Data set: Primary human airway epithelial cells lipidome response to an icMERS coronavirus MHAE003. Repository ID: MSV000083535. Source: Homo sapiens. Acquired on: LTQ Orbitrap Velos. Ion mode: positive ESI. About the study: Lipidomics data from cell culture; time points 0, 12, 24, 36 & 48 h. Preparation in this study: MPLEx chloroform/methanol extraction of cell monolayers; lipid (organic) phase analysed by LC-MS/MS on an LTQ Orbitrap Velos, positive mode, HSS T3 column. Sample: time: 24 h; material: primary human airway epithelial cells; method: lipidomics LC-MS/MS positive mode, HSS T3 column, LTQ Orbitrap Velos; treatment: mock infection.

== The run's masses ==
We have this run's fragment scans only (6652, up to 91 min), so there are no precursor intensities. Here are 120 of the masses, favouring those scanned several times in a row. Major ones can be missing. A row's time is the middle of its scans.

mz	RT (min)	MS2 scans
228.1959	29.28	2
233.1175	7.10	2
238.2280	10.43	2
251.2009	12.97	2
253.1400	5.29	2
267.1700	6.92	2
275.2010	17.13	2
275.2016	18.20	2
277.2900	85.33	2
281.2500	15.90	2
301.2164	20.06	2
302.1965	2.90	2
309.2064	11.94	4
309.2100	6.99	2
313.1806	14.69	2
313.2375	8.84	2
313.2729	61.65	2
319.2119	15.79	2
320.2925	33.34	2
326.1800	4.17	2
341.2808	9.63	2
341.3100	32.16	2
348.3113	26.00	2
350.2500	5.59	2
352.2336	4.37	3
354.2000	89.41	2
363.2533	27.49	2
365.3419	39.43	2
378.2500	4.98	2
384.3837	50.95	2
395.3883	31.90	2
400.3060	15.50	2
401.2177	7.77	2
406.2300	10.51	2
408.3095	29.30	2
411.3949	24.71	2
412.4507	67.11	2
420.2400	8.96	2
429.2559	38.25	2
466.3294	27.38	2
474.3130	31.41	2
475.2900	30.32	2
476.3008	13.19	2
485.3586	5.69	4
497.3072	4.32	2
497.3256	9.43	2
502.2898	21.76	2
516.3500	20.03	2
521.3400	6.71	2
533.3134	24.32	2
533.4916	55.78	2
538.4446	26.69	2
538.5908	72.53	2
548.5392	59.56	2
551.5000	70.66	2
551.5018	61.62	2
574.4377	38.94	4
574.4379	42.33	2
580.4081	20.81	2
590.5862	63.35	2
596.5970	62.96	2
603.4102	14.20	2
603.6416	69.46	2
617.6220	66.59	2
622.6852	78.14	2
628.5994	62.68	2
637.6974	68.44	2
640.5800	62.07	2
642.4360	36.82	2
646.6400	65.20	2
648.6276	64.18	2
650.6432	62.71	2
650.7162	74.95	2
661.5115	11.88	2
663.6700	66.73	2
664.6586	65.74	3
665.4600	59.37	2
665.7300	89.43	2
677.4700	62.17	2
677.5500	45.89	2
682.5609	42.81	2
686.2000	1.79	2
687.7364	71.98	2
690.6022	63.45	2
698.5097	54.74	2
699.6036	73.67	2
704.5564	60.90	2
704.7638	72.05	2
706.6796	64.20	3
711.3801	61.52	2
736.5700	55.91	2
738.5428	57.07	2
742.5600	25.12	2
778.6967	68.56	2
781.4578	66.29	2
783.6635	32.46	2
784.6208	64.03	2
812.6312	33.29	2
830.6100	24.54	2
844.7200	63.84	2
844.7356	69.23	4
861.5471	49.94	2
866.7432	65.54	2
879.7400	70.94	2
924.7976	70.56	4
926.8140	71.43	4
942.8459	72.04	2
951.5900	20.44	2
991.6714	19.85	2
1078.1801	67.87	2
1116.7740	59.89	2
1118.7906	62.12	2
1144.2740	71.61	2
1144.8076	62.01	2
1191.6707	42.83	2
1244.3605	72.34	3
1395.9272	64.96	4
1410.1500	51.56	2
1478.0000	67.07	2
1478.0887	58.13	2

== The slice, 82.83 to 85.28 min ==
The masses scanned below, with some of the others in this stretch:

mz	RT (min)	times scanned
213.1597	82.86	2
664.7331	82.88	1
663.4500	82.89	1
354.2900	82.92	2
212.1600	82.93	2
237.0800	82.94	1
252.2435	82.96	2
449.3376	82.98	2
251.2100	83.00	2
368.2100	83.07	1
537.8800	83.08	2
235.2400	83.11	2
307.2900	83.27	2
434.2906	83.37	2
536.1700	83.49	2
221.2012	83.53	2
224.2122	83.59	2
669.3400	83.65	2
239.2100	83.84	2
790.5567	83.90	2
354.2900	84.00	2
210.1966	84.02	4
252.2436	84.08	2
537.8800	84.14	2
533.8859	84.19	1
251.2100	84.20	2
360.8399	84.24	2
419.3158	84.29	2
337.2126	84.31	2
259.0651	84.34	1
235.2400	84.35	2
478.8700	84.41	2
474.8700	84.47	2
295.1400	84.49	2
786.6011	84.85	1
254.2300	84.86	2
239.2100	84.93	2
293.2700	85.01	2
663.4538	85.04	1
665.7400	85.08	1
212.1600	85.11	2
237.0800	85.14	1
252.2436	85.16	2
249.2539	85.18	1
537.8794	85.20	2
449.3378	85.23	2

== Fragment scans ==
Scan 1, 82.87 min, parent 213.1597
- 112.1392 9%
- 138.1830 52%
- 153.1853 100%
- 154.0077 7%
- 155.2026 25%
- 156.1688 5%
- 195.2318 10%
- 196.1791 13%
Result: Ion formula probably C11H21N2O2+. Some main peaks are unassigned, so the spectrum may be mixed.

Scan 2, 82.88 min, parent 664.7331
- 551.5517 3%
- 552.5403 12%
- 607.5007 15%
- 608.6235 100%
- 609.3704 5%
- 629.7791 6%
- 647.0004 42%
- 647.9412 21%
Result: Reads as inorganic or metal-containing ion. This scan alone may not settle the call.

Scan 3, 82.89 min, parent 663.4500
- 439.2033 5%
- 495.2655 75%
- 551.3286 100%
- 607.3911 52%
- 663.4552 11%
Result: Likely Tris(2,4-di-tert-butylphenyl)phosphate, CC(C)(C)c1ccc(OP(=O)(Oc2ccc(C(C)(C)C)cc2C(C)(C)C)Oc2ccc(C(C)(C)C)cc2C(C)(C)C)c(C(C)(C)C)c1 (C42H63O4P, [M+H]+).
Possible structures for C42H63O4P [M+H]+ (probability): Tris(2,4-di-tert-butylphenyl)phosphate, CC(C)(C)c1ccc(OP(=O)(Oc2ccc(C(C)(C)C)cc2C(C)(C)C)Oc2ccc(C(C)(C)C)cc2C(C)(C)C)c(C(C)(C)C)c1: 0.80; tris(3,5-ditert-butylphenyl) phosphate, CC(C)(C)c1cc(OP(=O)(Oc2cc(C(C)(C)C)cc(C(C)(C)C)c2)Oc2cc(C(C)(C)C)cc(C(C)(C)C)c2)cc(C(C)(C)C)c1: 0.04; none of these: 0.16
Peak assignments: m/z 439.2033 C26H32O4P+; m/z 495.2655 C30H40O4P+; m/z 551.3286 C34H48O4P+; m/z 607.3911 C38H56O4P+; m/z 663.4552 C42H64O4P+ precursor

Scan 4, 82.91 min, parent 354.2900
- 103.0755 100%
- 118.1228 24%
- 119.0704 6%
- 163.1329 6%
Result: Fragments with one fitting formula: 119.0704 C5H11O3+, 118.1228 C6H16NO+.

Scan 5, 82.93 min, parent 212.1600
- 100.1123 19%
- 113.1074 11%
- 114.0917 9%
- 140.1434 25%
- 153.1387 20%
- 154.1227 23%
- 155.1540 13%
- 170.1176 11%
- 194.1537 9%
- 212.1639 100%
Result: No confident match or formula.

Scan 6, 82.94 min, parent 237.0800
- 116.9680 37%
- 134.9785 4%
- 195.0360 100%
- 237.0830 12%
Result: Reads as inorganic or metal-containing ion.

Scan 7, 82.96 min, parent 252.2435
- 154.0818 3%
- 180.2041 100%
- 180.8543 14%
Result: Composition C15H30N3+; not identified further. This scan alone may not settle the call. Some main peaks are unassigned, so the spectrum may be mixed.

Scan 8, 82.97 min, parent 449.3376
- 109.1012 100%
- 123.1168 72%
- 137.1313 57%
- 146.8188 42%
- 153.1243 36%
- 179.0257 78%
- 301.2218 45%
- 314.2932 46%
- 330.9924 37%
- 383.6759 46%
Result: Ion formula probably C26H45N2O4+. This scan alone may not settle the call.

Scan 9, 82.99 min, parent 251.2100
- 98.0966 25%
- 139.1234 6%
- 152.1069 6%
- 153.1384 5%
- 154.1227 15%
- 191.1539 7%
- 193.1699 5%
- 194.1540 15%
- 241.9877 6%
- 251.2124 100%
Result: Formula candidates: C15H27N2O+, score 0.88. Top candidate: [M+H]+ of C15H26N2O. Assuming C15H27N2O+: fragment formulas: 194.1540 C12H20NO+, 193.1699 C12H21N2+, 191.1539 C12H19N2+, 154.1227 C9H16NO+, 153.1384 C9H17N2+, 152.1069 C9H14NO+, 139.1234 C8H15N2+, 98.0966 C6H12N+.

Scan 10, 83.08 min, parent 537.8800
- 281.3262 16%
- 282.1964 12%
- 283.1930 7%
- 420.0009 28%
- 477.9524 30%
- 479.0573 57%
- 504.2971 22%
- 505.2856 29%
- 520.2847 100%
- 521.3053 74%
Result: Reads as inorganic or metal-containing ion. This scan alone may not settle the call.

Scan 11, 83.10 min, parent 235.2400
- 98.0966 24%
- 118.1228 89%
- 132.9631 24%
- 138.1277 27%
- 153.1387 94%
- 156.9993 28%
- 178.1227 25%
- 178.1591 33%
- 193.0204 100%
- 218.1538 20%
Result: The ion at 118.1228 would be the monomer if this is a proton-bound dimer. Fragments with one fitting formula: 118.1228 C6H16NO+.

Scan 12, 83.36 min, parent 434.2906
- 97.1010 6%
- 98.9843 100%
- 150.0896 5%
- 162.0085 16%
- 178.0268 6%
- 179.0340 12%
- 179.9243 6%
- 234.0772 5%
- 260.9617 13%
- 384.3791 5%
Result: Ion formula probably C25H40NO5+. This scan alone may not settle the call. Some main peaks are unassigned, so the spectrum may be mixed.

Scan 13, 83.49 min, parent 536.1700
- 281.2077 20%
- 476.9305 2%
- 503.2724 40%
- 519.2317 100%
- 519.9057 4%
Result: Reads as siloxane background ion. This scan alone may not settle the call.

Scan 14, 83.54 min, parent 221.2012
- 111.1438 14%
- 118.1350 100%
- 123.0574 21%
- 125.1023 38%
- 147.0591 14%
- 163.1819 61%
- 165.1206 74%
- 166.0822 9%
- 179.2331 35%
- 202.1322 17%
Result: Ion formula probably C14H25N2+. This ion alone may not settle the call. Some main peaks are unassigned, so the spectrum may be mixed.

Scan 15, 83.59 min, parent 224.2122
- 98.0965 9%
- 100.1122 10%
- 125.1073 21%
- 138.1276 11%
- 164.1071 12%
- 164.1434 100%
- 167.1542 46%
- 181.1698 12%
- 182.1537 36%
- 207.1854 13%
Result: C13H26N3+; most likely C13H25N3 as [M+H]+. No structure assigned.
Possible structures for C13H25N3 [M+H]+ (probability): CC(C)C1N2CC3(C)CN1CC(C)(C2)C3N: 0.11; none of these: 0.89
Peak assignments: m/z 98.0965 C6H12N+; m/z 100.1122 C6H14N+; m/z 125.1073 C7H13N2+; m/z 138.1276 C9H16N+; m/z 164.1434 C11H18N+; m/z 167.1542 C10H19N2+; m/z 181.1698 C11H21N2+; m/z 207.1854 C13H23N2+

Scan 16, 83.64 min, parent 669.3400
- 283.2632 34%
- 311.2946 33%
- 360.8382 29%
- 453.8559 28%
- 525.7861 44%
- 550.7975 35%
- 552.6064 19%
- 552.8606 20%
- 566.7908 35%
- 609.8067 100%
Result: No annotation.

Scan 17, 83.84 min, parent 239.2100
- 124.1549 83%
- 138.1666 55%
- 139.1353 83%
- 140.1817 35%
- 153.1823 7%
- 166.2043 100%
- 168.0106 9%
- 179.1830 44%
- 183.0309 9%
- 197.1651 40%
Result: Composition C14H27N2O+; not identified further. This scan alone may not settle the call.

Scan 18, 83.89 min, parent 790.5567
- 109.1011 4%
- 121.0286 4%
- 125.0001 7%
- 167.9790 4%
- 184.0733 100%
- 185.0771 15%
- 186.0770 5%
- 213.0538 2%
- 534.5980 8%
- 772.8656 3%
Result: C42H81NO10P+; most likely C42H80NO10P as [M+H]+. No structure assigned. Likely class: Glycerophospholipids.
Peak assignments: m/z 125.0001 C2H6O4P+; m/z 184.0733 C5H15NO4P+; m/z 534.5980 C37H76N+

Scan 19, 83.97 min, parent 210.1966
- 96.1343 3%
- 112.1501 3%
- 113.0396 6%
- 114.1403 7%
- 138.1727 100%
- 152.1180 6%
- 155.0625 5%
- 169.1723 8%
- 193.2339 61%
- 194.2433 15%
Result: Composition C12H24N3+; not identified further. This scan alone may not settle the call. Some main peaks are unassigned, so the spectrum may be mixed.

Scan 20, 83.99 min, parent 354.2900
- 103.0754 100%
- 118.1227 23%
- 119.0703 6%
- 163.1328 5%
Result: Fragments with one fitting formula: 119.0703 C5H11O3+, 118.1227 C6H16NO+.

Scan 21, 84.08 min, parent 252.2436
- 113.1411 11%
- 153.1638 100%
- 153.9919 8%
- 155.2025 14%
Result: C15H30N3+; most likely C15H29N3 as [M+H]+. No structure assigned. This scan alone may not settle the call.
Peak assignments: m/z 153.1638 C11H21+

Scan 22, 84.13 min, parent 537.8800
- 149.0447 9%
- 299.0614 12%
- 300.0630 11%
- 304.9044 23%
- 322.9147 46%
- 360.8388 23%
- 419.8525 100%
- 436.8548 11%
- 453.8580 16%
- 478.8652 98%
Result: Reads as inorganic or metal-containing ion.

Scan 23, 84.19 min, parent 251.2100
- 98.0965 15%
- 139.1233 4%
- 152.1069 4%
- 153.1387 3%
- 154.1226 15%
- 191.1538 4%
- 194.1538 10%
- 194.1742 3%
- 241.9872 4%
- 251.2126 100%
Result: Formula candidates: C15H27N2O+, score 0.61. Top candidate: [M+H]+ of C15H26N2O. Assuming C15H27N2O+: peaks explained: 194.1538 C12H20NO+, 191.1538 C12H19N2+, 154.1226 C9H16NO+, 153.1387 C9H17N2+, 152.1069 C9H14NO+, 139.1233 C8H15N2+, 98.0965 C6H12N+.

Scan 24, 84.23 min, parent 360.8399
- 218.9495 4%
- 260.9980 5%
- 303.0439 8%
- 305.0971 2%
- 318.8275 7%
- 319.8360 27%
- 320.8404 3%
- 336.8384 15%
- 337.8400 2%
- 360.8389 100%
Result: Reads as inorganic or metal-containing ion.

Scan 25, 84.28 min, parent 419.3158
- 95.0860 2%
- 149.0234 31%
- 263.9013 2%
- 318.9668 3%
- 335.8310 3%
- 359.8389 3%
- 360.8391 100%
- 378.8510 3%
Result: Ion formula probably C26H43O4+. This scan alone may not settle the call. Some main peaks are unassigned, so the spectrum may be mixed.

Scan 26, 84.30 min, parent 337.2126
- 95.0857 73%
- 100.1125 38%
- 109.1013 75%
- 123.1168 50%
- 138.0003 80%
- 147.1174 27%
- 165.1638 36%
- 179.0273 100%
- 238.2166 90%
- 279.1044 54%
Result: Fragments with one fitting formula: 165.1638 C12H21+, 147.1174 C11H15+, 123.1168 C9H15+, 109.1013 C8H13+, 100.1125 C6H14N+, 95.0857 C7H11+.

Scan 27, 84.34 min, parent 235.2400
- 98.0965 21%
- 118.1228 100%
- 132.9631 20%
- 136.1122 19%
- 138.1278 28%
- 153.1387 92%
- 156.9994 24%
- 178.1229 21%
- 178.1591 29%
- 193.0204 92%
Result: The ion at 118.1228 would be the monomer if this is a proton-bound dimer. Fragments with one fitting formula: 118.1228 C6H16NO+.

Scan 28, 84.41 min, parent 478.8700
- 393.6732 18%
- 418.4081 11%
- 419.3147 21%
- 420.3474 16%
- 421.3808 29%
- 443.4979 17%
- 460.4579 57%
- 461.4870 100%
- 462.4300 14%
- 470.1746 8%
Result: Reads as inorganic or metal-containing ion. This scan alone may not settle the call.

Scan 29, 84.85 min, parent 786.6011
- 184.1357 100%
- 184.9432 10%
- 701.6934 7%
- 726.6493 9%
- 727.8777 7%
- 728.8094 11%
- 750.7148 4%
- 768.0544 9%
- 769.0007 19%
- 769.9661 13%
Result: Ion formula probably C44H85NO8P+.

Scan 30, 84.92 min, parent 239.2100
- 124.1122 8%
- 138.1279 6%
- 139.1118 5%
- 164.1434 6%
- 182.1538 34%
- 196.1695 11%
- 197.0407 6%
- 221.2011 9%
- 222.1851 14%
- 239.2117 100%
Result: C14H27N2O+; most likely C14H26N2O as [M+H]+. No structure assigned.
Peak assignments: m/z 124.1122 C8H14N+; m/z 138.1279 C9H16N+; m/z 139.1118 C9H15O+; m/z 164.1434 C11H18N+; m/z 182.1538 C11H20NO+; m/z 196.1695 C12H22NO+; m/z 221.2011 C14H25N2+; m/z 222.1851 C14H24NO+; m/z 239.2117 C14H27N2O+ precursor

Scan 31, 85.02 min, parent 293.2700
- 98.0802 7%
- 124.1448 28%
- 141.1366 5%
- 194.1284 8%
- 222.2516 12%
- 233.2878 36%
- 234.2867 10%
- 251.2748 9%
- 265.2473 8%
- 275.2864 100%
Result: Composition C17H33N4+; not identified further. This scan alone may not settle the call. Some main peaks are unassigned, so the spectrum may be mixed.

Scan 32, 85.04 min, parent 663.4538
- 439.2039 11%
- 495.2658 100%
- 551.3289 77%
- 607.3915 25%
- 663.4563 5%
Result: Likely Tris(2,4-di-tert-butylphenyl)phosphate, CC(C)(C)c1ccc(OP(=O)(Oc2ccc(C(C)(C)C)cc2C(C)(C)C)Oc2ccc(C(C)(C)C)cc2C(C)(C)C)c(C(C)(C)C)c1 (C42H63O4P, [M+H]+). Likely class: Organic phosphoric acids and derivatives.
Possible structures for C42H63O4P [M+H]+ (probability): Tris(2,4-di-tert-butylphenyl)phosphate, CC(C)(C)c1ccc(OP(=O)(Oc2ccc(C(C)(C)C)cc2C(C)(C)C)Oc2ccc(C(C)(C)C)cc2C(C)(C)C)c(C(C)(C)C)c1: 0.80; tris(3,5-ditert-butylphenyl) phosphate, CC(C)(C)c1cc(OP(=O)(Oc2cc(C(C)(C)C)cc(C(C)(C)C)c2)Oc2cc(C(C)(C)C)cc(C(C)(C)C)c2)cc(C(C)(C)C)c1: 0.04; none of these: 0.16
Peak assignments: m/z 439.2039 C26H32O4P+; m/z 495.2658 C30H40O4P+; m/z 551.3289 C34H48O4P+; m/z 607.3915 C38H56O4P+; m/z 663.4563 C42H64O4P+ precursor

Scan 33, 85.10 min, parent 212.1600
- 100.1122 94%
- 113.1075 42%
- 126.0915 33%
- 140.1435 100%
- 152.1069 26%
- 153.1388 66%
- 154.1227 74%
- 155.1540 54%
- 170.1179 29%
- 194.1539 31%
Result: Unknown.

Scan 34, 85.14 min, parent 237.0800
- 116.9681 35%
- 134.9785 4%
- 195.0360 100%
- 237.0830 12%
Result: Reads as inorganic or metal-containing ion.

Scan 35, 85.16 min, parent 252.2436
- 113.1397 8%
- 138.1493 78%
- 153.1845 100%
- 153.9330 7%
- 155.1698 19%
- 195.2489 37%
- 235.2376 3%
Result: Composition C15H30N3+; not identified further. This scan alone may not settle the call. Some main peaks are unassigned, so the spectrum may be mixed.

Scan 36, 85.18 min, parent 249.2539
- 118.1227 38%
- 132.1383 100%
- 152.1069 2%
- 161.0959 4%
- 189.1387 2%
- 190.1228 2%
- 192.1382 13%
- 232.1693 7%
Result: Fragments with one fitting formula: 132.1383 C7H18NO+, 118.1227 C6H16NO+.

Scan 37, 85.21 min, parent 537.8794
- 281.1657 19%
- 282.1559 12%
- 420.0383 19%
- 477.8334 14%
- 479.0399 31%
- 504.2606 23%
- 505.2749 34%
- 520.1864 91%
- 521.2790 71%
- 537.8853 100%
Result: Reads as inorganic or metal-containing ion. This scan alone may not settle the call.

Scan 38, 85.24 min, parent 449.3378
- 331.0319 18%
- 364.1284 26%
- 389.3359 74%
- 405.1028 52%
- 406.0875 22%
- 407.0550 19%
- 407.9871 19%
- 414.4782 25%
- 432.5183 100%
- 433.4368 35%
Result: Ion formula probably C26H45N2O4+. This scan alone may not settle the call. Some main peaks are unassigned, so the spectrum may be mixed.

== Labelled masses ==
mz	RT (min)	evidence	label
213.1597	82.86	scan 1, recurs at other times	tentatively C11H21N2O2+ (the spectrum may be mixed) (perhaps background, or a peak's tail)
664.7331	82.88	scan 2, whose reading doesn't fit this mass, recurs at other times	unknown (perhaps background, or a peak's tail)
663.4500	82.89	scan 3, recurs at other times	likely Tris(2,4-di-tert-butylphenyl)phosphate, C42H63O4P [M+H]+, usually a lab contaminant (perhaps background, or a peak's tail)
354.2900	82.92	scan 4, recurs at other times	unknown (perhaps background, or a peak's tail)
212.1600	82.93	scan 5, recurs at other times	unknown (perhaps background, or a peak's tail)
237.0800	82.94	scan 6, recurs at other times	probably an inorganic or metal-containing ion (perhaps background, or a peak's tail)
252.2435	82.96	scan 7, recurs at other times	probably C15H30N3+ (the spectrum may be mixed) (perhaps background, or a peak's tail)
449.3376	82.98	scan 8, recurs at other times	tentatively C26H45N2O4+ (perhaps background, or a peak's tail)
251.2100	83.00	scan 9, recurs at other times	unknown (perhaps background, or a peak's tail)
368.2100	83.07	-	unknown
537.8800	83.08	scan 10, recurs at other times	probably an inorganic or metal-containing ion (perhaps background, or a peak's tail)
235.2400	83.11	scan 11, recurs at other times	unknown (perhaps background, or a peak's tail)
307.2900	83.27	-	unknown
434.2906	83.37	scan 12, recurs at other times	tentatively C25H40NO5+ (the spectrum may be mixed) (perhaps background, or a peak's tail)
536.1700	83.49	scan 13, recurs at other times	probably a siloxane background ion (perhaps background, or a peak's tail)
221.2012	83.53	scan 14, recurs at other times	tentatively C14H25N2+ (the spectrum may be mixed) (perhaps background, or a peak's tail)
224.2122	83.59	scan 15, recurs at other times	probably C13H25N3 [M+H]+ (perhaps background, or a peak's tail)
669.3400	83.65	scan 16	unknown
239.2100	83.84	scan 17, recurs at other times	probably C14H27N2O+ (perhaps background, or a peak's tail)
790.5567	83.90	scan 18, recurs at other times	probably C42H80NO10P [M+H]+ (perhaps background, or a peak's tail)
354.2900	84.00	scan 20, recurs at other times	unknown (perhaps background, or a peak's tail)
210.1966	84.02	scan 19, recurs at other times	probably C12H24N3+ (the spectrum may be mixed) (perhaps background, or a peak's tail)
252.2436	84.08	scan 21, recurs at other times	probably C15H29N3 [M+H]+ (perhaps background, or a peak's tail)
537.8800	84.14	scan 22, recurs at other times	probably an inorganic or metal-containing ion (perhaps background, or a peak's tail)
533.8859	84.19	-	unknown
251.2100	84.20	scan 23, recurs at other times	unknown (perhaps background, or a peak's tail)
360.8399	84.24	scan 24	probably an inorganic or metal-containing ion
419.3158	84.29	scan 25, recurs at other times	tentatively C26H43O4+ (the spectrum may be mixed) (perhaps background, or a peak's tail)
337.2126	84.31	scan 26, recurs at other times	unknown (perhaps background, or a peak's tail)
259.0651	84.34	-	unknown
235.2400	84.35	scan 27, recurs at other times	unknown (perhaps background, or a peak's tail)
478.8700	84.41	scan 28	probably an inorganic or metal-containing ion
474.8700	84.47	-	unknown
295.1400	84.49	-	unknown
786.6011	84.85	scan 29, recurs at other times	tentatively C44H85NO8P+ (perhaps background, or a peak's tail)
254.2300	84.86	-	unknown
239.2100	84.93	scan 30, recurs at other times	probably C14H26N2O [M+H]+ (perhaps background, or a peak's tail)
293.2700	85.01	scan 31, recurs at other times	probably C17H33N4+ (the spectrum may be mixed) (perhaps background, or a peak's tail)
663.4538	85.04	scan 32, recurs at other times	likely Tris(2,4-di-tert-butylphenyl)phosphate, C42H63O4P [M+H]+, usually a lab contaminant (perhaps background, or a peak's tail)
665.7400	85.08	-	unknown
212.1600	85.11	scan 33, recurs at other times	unknown (perhaps background, or a peak's tail)
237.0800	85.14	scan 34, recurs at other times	probably an inorganic or metal-containing ion (perhaps background, or a peak's tail)
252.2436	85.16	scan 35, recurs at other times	probably C15H30N3+ (the spectrum may be mixed) (perhaps background, or a peak's tail)
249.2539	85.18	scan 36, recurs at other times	unknown (perhaps background, or a peak's tail)
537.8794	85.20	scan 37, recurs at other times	probably an inorganic or metal-containing ion (perhaps background, or a peak's tail)
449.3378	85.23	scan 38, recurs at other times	tentatively C26H45N2O4+ (the spectrum may be mixed) (perhaps background, or a peak's tail)